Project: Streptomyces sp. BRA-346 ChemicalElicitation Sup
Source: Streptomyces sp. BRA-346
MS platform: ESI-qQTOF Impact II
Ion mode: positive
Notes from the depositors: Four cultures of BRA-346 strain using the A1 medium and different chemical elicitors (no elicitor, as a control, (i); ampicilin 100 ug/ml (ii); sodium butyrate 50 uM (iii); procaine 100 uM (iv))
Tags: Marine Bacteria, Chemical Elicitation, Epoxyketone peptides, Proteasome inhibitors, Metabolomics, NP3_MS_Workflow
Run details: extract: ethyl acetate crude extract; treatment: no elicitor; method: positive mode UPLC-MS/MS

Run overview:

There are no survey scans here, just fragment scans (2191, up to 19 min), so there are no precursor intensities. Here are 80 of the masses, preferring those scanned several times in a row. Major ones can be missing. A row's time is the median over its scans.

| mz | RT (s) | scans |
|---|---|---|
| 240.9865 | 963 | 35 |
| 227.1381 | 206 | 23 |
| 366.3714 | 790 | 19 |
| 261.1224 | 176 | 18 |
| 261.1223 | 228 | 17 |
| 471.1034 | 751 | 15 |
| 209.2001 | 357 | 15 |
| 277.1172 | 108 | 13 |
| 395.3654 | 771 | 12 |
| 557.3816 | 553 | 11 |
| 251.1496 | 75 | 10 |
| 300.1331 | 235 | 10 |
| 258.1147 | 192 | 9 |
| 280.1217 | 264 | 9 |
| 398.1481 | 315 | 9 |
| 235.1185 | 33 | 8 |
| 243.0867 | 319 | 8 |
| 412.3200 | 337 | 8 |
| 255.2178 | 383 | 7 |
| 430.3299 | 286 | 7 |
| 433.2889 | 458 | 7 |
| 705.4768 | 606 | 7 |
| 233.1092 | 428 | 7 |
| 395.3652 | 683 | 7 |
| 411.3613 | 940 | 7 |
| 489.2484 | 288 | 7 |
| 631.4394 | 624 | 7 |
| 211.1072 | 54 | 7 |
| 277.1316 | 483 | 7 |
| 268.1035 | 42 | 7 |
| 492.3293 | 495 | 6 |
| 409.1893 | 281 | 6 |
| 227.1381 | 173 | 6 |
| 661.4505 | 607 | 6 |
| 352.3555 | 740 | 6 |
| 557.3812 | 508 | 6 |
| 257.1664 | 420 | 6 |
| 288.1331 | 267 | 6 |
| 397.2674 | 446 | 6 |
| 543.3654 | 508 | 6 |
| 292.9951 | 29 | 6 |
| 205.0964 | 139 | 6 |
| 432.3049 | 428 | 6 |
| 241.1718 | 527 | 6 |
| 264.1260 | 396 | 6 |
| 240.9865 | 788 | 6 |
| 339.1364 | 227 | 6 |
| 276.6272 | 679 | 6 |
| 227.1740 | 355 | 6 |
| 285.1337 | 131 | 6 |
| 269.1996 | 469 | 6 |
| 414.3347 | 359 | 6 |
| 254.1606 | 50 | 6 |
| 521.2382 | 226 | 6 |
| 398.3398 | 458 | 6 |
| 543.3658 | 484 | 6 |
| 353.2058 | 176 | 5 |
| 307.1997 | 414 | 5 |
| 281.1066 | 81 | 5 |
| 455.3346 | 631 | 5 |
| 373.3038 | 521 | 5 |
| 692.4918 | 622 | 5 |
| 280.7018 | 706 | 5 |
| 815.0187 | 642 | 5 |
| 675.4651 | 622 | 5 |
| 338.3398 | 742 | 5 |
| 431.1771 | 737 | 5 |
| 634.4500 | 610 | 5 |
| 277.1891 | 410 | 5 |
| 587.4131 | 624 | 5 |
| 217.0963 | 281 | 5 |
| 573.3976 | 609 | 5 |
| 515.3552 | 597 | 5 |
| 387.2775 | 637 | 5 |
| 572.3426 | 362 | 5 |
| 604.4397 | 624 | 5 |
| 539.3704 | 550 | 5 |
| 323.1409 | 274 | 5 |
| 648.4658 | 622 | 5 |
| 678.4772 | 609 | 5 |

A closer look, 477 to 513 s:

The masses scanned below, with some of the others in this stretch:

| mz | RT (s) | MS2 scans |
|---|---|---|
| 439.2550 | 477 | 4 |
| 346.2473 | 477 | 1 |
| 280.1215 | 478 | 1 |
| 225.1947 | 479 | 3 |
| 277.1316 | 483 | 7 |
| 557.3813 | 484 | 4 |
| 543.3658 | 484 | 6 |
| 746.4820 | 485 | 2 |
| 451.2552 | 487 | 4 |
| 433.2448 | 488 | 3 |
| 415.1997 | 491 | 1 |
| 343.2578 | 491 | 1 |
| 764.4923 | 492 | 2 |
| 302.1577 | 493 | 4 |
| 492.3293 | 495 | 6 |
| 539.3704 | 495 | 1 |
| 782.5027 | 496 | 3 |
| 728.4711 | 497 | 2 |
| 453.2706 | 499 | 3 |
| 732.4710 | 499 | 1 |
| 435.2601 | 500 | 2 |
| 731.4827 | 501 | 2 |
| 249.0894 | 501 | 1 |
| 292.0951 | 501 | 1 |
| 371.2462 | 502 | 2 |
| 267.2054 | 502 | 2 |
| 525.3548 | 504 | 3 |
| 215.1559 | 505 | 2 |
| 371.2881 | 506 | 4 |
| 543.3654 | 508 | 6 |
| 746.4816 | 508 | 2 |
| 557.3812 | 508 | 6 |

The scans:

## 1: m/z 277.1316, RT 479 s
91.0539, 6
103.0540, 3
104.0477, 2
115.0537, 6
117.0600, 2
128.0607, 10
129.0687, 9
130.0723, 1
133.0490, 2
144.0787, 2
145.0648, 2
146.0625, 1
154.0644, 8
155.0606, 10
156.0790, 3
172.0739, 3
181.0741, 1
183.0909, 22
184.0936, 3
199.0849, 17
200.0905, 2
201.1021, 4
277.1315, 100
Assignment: Ion formula C18H17N2O+; adduct and structure open. (p = 0.99).
Peak assignments:
m/z 277.1315 precursor
m/z 201.1021 C12H13N2O+ (C6H4 lost)
m/z 199.0849 C12H11N2O+ (C6H6 lost)
m/z 183.0909 C12H11N2+ (C6H6O lost)
m/z 181.0741 C12H9N2+ (C6H8O lost)
m/z 172.0739 C11H10NO+ (C7H7N lost)
m/z 155.0606 C10H7N2+ (C8H10O lost)
m/z 154.0644 C11H8N+ (C7H9NO lost)
m/z 145.0648 C10H9O+ (C8H8N2 lost)
m/z 129.0687 C10H9+ (C8H8N2O lost)
m/z 128.0607 C10H8+•
m/z 115.0537 C9H7+ (C9H10N2O lost)
m/z 103.0540 C8H7+ (C10H10N2O lost)
m/z 91.0539 C7H7+ (C11H10N2O lost)

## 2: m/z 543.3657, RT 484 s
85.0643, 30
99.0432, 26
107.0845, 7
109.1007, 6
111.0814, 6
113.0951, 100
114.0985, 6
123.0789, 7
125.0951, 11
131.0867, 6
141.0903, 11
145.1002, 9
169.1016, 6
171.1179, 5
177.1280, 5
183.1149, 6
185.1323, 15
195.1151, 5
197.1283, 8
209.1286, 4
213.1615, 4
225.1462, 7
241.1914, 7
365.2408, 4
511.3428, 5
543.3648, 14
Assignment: Small ions: 145.1002 C11H13+, 109.1007 C8H13+, 107.0845 C8H11+.

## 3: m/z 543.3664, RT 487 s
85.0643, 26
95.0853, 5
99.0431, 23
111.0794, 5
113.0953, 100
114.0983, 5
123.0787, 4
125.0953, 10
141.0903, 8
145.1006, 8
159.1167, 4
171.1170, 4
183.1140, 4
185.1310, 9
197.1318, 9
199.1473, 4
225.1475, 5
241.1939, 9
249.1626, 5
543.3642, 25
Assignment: The ion is best explained as C33H51O6+.
Peak assignments:
m/z 543.3642 precursor
m/z 249.1626 C19H21+
m/z 241.1939 C18H25+
m/z 225.1475 C13H21O3+
m/z 199.1473 C15H19+
m/z 197.1318 C15H17+
m/z 185.1310 C14H17+
m/z 171.1170 C13H15+
m/z 159.1167 C12H15+
m/z 145.1006 C11H13+
m/z 141.0903 C8H13O2+
m/z 125.0953 C8H13O+
m/z 113.0953 C7H13O+
m/z 111.0794 C7H11O+
m/z 99.0431 C5H7O2+
m/z 95.0853 C7H11+
m/z 85.0643 C5H9O+

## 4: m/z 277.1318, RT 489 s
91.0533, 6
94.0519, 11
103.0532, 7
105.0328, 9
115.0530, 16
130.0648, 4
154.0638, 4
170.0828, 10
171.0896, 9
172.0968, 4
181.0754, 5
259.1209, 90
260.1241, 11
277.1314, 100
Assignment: Ion formula C18H17N2O+; adduct and structure open. (p = 1.00).
Peak assignments:
m/z 277.1314 precursor
m/z 259.1209 C18H15N2+ (H2O lost)
m/z 181.0754 C12H9N2+ (C6H8O lost)
m/z 170.0828 C11H10N2+•
m/z 154.0638 C11H8N+ (C7H9NO lost)
m/z 130.0648 C9H8N+ (C9H9NO lost)
m/z 115.0530 C9H7+ (C9H10N2O lost)
m/z 105.0328 C7H5O+ (C11H12N2 lost)
m/z 103.0532 C8H7+ (C10H10N2O lost)
m/z 94.0519 C5H6N2+•
m/z 91.0533 C7H7+ (C11H10N2O lost)

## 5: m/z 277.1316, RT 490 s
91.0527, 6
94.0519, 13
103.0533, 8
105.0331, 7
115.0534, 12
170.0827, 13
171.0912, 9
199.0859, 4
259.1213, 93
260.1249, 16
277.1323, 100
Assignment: Ion formula C18H17N2O+; adduct and structure open. (p = 1.00).
Peak assignments:
m/z 277.1323 precursor
m/z 259.1213 C18H15N2+ (H2O lost)
m/z 199.0859 C12H11N2O+ (C6H6 lost)
m/z 171.0912 C11H11N2+ (C7H6O lost)
m/z 170.0827 C11H10N2+•
m/z 115.0534 C9H7+ (C9H10N2O lost)
m/z 105.0331 C7H5O+ (C11H12N2 lost)
m/z 103.0533 C8H7+ (C10H10N2O lost)
m/z 94.0519 C5H6N2+•

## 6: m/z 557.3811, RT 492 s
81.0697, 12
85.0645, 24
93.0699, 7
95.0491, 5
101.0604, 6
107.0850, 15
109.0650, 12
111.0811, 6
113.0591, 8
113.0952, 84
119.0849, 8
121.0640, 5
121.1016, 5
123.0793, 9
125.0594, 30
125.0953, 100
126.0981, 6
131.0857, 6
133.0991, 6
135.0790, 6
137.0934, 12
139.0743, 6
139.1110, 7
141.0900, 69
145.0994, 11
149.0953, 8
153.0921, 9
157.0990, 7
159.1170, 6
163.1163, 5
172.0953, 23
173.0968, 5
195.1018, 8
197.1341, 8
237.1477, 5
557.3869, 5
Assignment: Ion formula C34H53O6+; adduct and structure open. (p = 0.93).
Peak assignments:
m/z 557.3869 precursor
m/z 237.1477 C14H21O3+
m/z 195.1018 C11H15O3+
m/z 159.1170 C12H15+
m/z 149.0953 C10H13O+
m/z 141.0900 C8H13O2+
m/z 139.1110 C9H15O+
m/z 139.0743 C8H11O2+
m/z 135.0790 C9H11O+
m/z 131.0857 C10H11+
m/z 125.0953 C8H13O+
m/z 125.0594 C7H9O2+
m/z 123.0793 C8H11O+
m/z 121.1016 C9H13+
m/z 121.0640 C8H9O+
m/z 119.0849 C9H11+
m/z 113.0952 C7H13O+
m/z 113.0591 C6H9O2+
m/z 109.0650 C7H9O+
m/z 107.0850 C8H11+
m/z 95.0491 C6H7O+
m/z 93.0699 C7H9+
m/z 85.0645 C5H9O+
m/z 81.0697 C6H9+

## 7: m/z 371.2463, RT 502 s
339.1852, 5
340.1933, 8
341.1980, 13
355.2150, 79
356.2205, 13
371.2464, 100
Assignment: Ion formula C26H31N2+; adduct and structure open. (p = 0.99).
Peak assignments:
m/z 371.2464 precursor
m/z 355.2150 C25H27N2+ (CH4 lost)
m/z 341.1980 C24H25N2+ (C2H6 lost)

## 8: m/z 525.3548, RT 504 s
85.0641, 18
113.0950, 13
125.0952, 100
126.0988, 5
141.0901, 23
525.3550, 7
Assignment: Ion formula C33H49O5+; adduct and structure open. This ion alone may not settle the call. (p = 0.91).
Peak assignments:
m/z 525.3550 precursor
m/z 141.0901 C8H13O2+
m/z 125.0952 C8H13O+
m/z 113.0950 C7H13O+
m/z 85.0641 C5H9O+

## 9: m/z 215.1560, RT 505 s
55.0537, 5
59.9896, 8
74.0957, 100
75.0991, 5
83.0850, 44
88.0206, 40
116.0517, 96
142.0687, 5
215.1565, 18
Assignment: [M+H]+ of C11H22N2S, probably 3-cyclohexyl-1,1-diethylthiourea, CCN(CC)C(=S)NC1CCCCC1. (p = 0.76). Class: Thioureas.
Structure candidates for C11H22N2S [M+H]+, most likely first:
3-cyclohexyl-1,1-diethylthiourea, CCN(CC)C(=S)NC1CCCCC1 (0.76)
none of these (0.24)
Peak assignments:
m/z 215.1565 precursor
m/z 142.0687 C7H12NS+ from *C(=S)NC1CCCCC1
m/z 116.0517 C5H10NS+ from *C(=S)N(CC)CC
m/z 88.0206 C3H6NS+ (C8H17N lost)
m/z 83.0850 C6H11+ from *C1CCCCC1
m/z 74.0957 C4H12N+ from *N(CC)CC
m/z 59.9896 CH2NS+ (C10H21N lost)
m/z 55.0537 C4H7+ (C7H16N2S lost)

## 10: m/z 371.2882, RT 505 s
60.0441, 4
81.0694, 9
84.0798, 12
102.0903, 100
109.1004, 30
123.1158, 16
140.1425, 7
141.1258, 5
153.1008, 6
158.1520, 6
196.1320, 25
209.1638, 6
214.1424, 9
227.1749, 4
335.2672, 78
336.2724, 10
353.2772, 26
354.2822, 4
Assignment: C20H39N2O4+; most likely C20H38N2O4 as [M+H]+. No structure assigned. (p = 0.89). Class: Carboxylic acids and derivatives.
Peak assignments:
m/z 353.2772 C20H37N2O3+ (H2O lost)
m/z 335.2672 C20H35N2O2+ (2 H2O lost)
m/z 227.1749 C12H23N2O2+ (C8H16O2 lost)
m/z 214.1424 C11H20NO3+ (C9H19NO lost)
m/z 209.1638 C12H21N2O+ (C8H18O3 lost)
m/z 196.1320 C11H18NO2+ (C9H21NO2 lost)
m/z 153.1008 C8H13N2O+
m/z 141.1258 C9H17O+
m/z 140.1425 C9H18N+
m/z 123.1158 C9H15+
m/z 109.1004 C8H13+
m/z 102.0903 C5H12NO+
m/z 84.0798 C5H10N+
m/z 81.0694 C6H9+
m/z 60.0441 C2H6NO+

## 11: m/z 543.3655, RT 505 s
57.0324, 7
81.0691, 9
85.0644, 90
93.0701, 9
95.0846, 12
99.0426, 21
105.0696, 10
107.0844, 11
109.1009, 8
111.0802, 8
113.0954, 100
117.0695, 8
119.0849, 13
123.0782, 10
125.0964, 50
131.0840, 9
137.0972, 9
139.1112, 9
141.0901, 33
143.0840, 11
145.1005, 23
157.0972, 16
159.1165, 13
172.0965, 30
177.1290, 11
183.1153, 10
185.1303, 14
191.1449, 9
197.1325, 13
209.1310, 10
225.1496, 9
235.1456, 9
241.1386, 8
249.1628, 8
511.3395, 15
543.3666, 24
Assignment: Ion formula C33H51O6+; adduct and structure open. (p = 0.93).
Peak assignments:
m/z 543.3666 precursor
m/z 511.3395 C32H47O5+ (CH4O lost)
m/z 249.1628 C19H21+
m/z 235.1456 C18H19+
m/z 209.1310 C16H17+
m/z 197.1325 C15H17+
m/z 183.1153 C14H15+
m/z 159.1165 C12H15+
m/z 145.1005 C11H13+
m/z 143.0840 C11H11+
m/z 141.0901 C8H13O2+
m/z 139.1112 C9H15O+
m/z 131.0840 C10H11+
m/z 125.0964 C8H13O+
m/z 119.0849 C9H11+
m/z 117.0695 C9H9+
m/z 113.0954 C7H13O+
m/z 111.0802 C7H11O+
m/z 109.1009 C8H13+
m/z 107.0844 C8H11+
m/z 105.0696 C8H9+
m/z 99.0426 C5H7O2+
m/z 95.0846 C7H11+
m/z 93.0701 C7H9+
m/z 85.0644 C5H9O+
m/z 81.0691 C6H9+
m/z 57.0324 C3H5O+

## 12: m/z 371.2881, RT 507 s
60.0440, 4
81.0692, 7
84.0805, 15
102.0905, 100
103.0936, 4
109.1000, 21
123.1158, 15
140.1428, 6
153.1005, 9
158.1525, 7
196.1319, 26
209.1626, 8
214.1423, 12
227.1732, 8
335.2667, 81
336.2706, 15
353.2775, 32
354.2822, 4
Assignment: C20H39N2O4+; most likely C20H38N2O4 as [M+H]+. No structure assigned. (p = 0.89). Class: Carboxylic acids and derivatives.
Peak assignments:
m/z 353.2775 C20H37N2O3+ (H2O lost)
m/z 335.2667 C20H35N2O2+ (2 H2O lost)
m/z 227.1732 C12H23N2O2+ (C8H16O2 lost)
m/z 214.1423 C11H20NO3+ (C9H19NO lost)
m/z 209.1626 C12H21N2O+ (C8H18O3 lost)
m/z 196.1319 C11H18NO2+ (C9H21NO2 lost)
m/z 158.1525 C9H20NO+
m/z 140.1428 C9H18N+
m/z 123.1158 C9H15+
m/z 109.1000 C8H13+
m/z 102.0905 C5H12NO+
m/z 84.0805 C5H10N+
m/z 81.0692 C6H9+
m/z 60.0440 C2H6NO+

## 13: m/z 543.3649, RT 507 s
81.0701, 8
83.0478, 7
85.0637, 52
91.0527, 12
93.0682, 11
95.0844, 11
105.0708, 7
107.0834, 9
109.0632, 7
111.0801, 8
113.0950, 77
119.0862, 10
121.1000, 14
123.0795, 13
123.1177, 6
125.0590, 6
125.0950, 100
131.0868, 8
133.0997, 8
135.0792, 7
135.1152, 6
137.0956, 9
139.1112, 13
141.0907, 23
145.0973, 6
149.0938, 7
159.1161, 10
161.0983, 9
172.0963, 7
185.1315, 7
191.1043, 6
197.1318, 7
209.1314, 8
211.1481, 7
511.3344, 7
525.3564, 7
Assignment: Ion formula C33H51O6+; adduct and structure open. (p = 0.93).
Peak assignments:
m/z 525.3564 C33H49O5+ (H2O lost)
m/z 211.1481 C16H19+
m/z 209.1314 C16H17+
m/z 197.1318 C15H17+
m/z 185.1315 C14H17+
m/z 159.1161 C12H15+
m/z 141.0907 C8H13O2+
m/z 139.1112 C9H15O+
m/z 137.0956 C9H13O+
m/z 135.1152 C10H15+
m/z 135.0792 C9H11O+
m/z 133.0997 C10H13+
m/z 125.0950 C8H13O+
m/z 125.0590 C7H9O2+
m/z 123.0795 C8H11O+
m/z 121.1000 C9H13+
m/z 113.0950 C7H13O+
m/z 111.0801 C7H11O+
m/z 95.0844 C7H11+
m/z 85.0637 C5H9O+
m/z 83.0478 C5H7O+
m/z 81.0701 C6H9+

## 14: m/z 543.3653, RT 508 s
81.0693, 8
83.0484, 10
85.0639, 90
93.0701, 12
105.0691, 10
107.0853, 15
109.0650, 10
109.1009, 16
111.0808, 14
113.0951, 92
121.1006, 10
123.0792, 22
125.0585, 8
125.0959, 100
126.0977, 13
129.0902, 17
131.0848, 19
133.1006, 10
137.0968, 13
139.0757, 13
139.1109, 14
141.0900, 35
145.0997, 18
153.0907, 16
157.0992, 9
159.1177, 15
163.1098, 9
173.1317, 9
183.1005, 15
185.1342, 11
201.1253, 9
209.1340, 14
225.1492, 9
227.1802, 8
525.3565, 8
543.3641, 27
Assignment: Ion formula C33H51O6+; adduct and structure open. (p = 0.93).
Peak assignments:
m/z 543.3641 precursor
m/z 525.3565 C33H49O5+ (H2O lost)
m/z 201.1253 C14H17O+
m/z 183.1005 C10H15O3+
m/z 173.1317 C13H17+
m/z 153.0907 C9H13O2+
m/z 145.0997 C11H13+
m/z 141.0900 C8H13O2+
m/z 139.1109 C9H15O+
m/z 139.0757 C8H11O2+
m/z 133.1006 C10H13+
m/z 131.0848 C10H11+
m/z 129.0902 C7H13O2+
m/z 125.0959 C8H13O+
m/z 125.0585 C7H9O2+
m/z 123.0792 C8H11O+
m/z 121.1006 C9H13+
m/z 113.0951 C7H13O+
m/z 111.0808 C7H11O+
m/z 109.1009 C8H13+
m/z 109.0650 C7H9O+
m/z 107.0853 C8H11+
m/z 105.0691 C8H9+
m/z 93.0701 C7H9+
m/z 85.0639 C5H9O+
m/z 83.0484 C5H7O+
m/z 81.0693 C6H9+

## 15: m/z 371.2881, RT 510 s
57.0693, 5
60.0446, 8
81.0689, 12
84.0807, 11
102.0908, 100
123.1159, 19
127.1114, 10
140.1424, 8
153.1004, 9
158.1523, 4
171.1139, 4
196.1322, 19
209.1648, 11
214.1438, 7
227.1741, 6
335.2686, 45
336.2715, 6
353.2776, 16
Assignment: C20H39N2O4+; most likely C20H38N2O4 as [M+H]+. No structure assigned. (p = 0.87). Class: Carboxylic acids and derivatives.
Peak assignments:
m/z 353.2776 C20H37N2O3+ (H2O lost)
m/z 335.2686 C20H35N2O2+ (2 H2O lost)
m/z 227.1741 C12H23N2O2+ (C8H16O2 lost)
m/z 214.1438 C11H20NO3+ (C9H19NO lost)
m/z 209.1648 C12H21N2O+ (C8H18O3 lost)
m/z 196.1322 C11H18NO2+ (C9H21NO2 lost)
m/z 158.1523 C9H20NO+
m/z 140.1424 C9H18N+
m/z 127.1114 C8H15O+
m/z 123.1159 C9H15+
m/z 102.0908 C5H12NO+
m/z 84.0807 C5H10N+
m/z 81.0689 C6H9+
m/z 60.0446 C2H6NO+
m/z 57.0693 C4H9+

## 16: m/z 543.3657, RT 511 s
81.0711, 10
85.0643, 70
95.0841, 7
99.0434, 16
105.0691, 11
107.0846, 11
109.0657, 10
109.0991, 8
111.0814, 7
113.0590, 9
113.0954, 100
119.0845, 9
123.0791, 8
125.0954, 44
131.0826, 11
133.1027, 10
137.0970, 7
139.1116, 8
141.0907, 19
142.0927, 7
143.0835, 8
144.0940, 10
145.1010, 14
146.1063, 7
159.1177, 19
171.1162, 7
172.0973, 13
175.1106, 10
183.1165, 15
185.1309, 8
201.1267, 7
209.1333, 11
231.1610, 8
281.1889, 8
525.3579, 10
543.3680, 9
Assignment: Ion formula C33H51O6+; adduct and structure open. (p = 0.93).
Peak assignments:
m/z 543.3680 precursor
m/z 525.3579 C33H49O5+ (H2O lost)
m/z 281.1889 C20H25O+
m/z 201.1267 C14H17O+
m/z 185.1309 C14H17+
m/z 183.1165 C14H15+
m/z 175.1106 C12H15O+
m/z 171.1162 C13H15+
m/z 145.1010 C11H13+
m/z 141.0907 C8H13O2+
m/z 139.1116 C9H15O+
m/z 125.0954 C8H13O+
m/z 123.0791 C8H11O+
m/z 119.0845 C9H11+
m/z 113.0954 C7H13O+
m/z 113.0590 C6H9O2+
m/z 107.0846 C8H11+
m/z 105.0691 C8H9+
m/z 99.0434 C5H7O2+
m/z 85.0643 C5H9O+

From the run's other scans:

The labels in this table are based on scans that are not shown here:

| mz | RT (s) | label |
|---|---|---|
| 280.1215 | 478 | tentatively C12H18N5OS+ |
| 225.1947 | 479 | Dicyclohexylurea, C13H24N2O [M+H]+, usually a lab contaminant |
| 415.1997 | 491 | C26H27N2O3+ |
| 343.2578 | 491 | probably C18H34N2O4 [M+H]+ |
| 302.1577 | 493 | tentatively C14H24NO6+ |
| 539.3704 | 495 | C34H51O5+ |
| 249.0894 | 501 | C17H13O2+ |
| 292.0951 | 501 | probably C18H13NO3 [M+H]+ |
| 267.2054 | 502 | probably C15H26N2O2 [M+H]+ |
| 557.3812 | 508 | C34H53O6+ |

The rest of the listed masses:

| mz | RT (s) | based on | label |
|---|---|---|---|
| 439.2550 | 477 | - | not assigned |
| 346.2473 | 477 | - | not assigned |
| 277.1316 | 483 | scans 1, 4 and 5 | C18H17N2O+ |
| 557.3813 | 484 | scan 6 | C34H53O6+ |
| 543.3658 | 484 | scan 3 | C33H51O6+ |
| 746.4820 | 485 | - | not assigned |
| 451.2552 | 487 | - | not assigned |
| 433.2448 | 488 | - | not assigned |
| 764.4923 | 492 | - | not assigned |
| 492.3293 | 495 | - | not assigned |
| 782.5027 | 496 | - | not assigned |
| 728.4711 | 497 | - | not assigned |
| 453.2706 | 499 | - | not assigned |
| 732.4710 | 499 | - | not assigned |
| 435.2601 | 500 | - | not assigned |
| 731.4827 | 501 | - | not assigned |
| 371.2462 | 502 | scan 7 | C26H31N2+ |
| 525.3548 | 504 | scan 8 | probably C33H49O5+ |
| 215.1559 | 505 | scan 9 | likely 3-cyclohexyl-1,1-diethylthiourea, C11H22N2S [M+H]+, usually a lab contaminant |
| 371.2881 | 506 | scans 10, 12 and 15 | probably C20H38N2O4 [M+H]+ |
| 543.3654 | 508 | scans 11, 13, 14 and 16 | C33H51O6+ |
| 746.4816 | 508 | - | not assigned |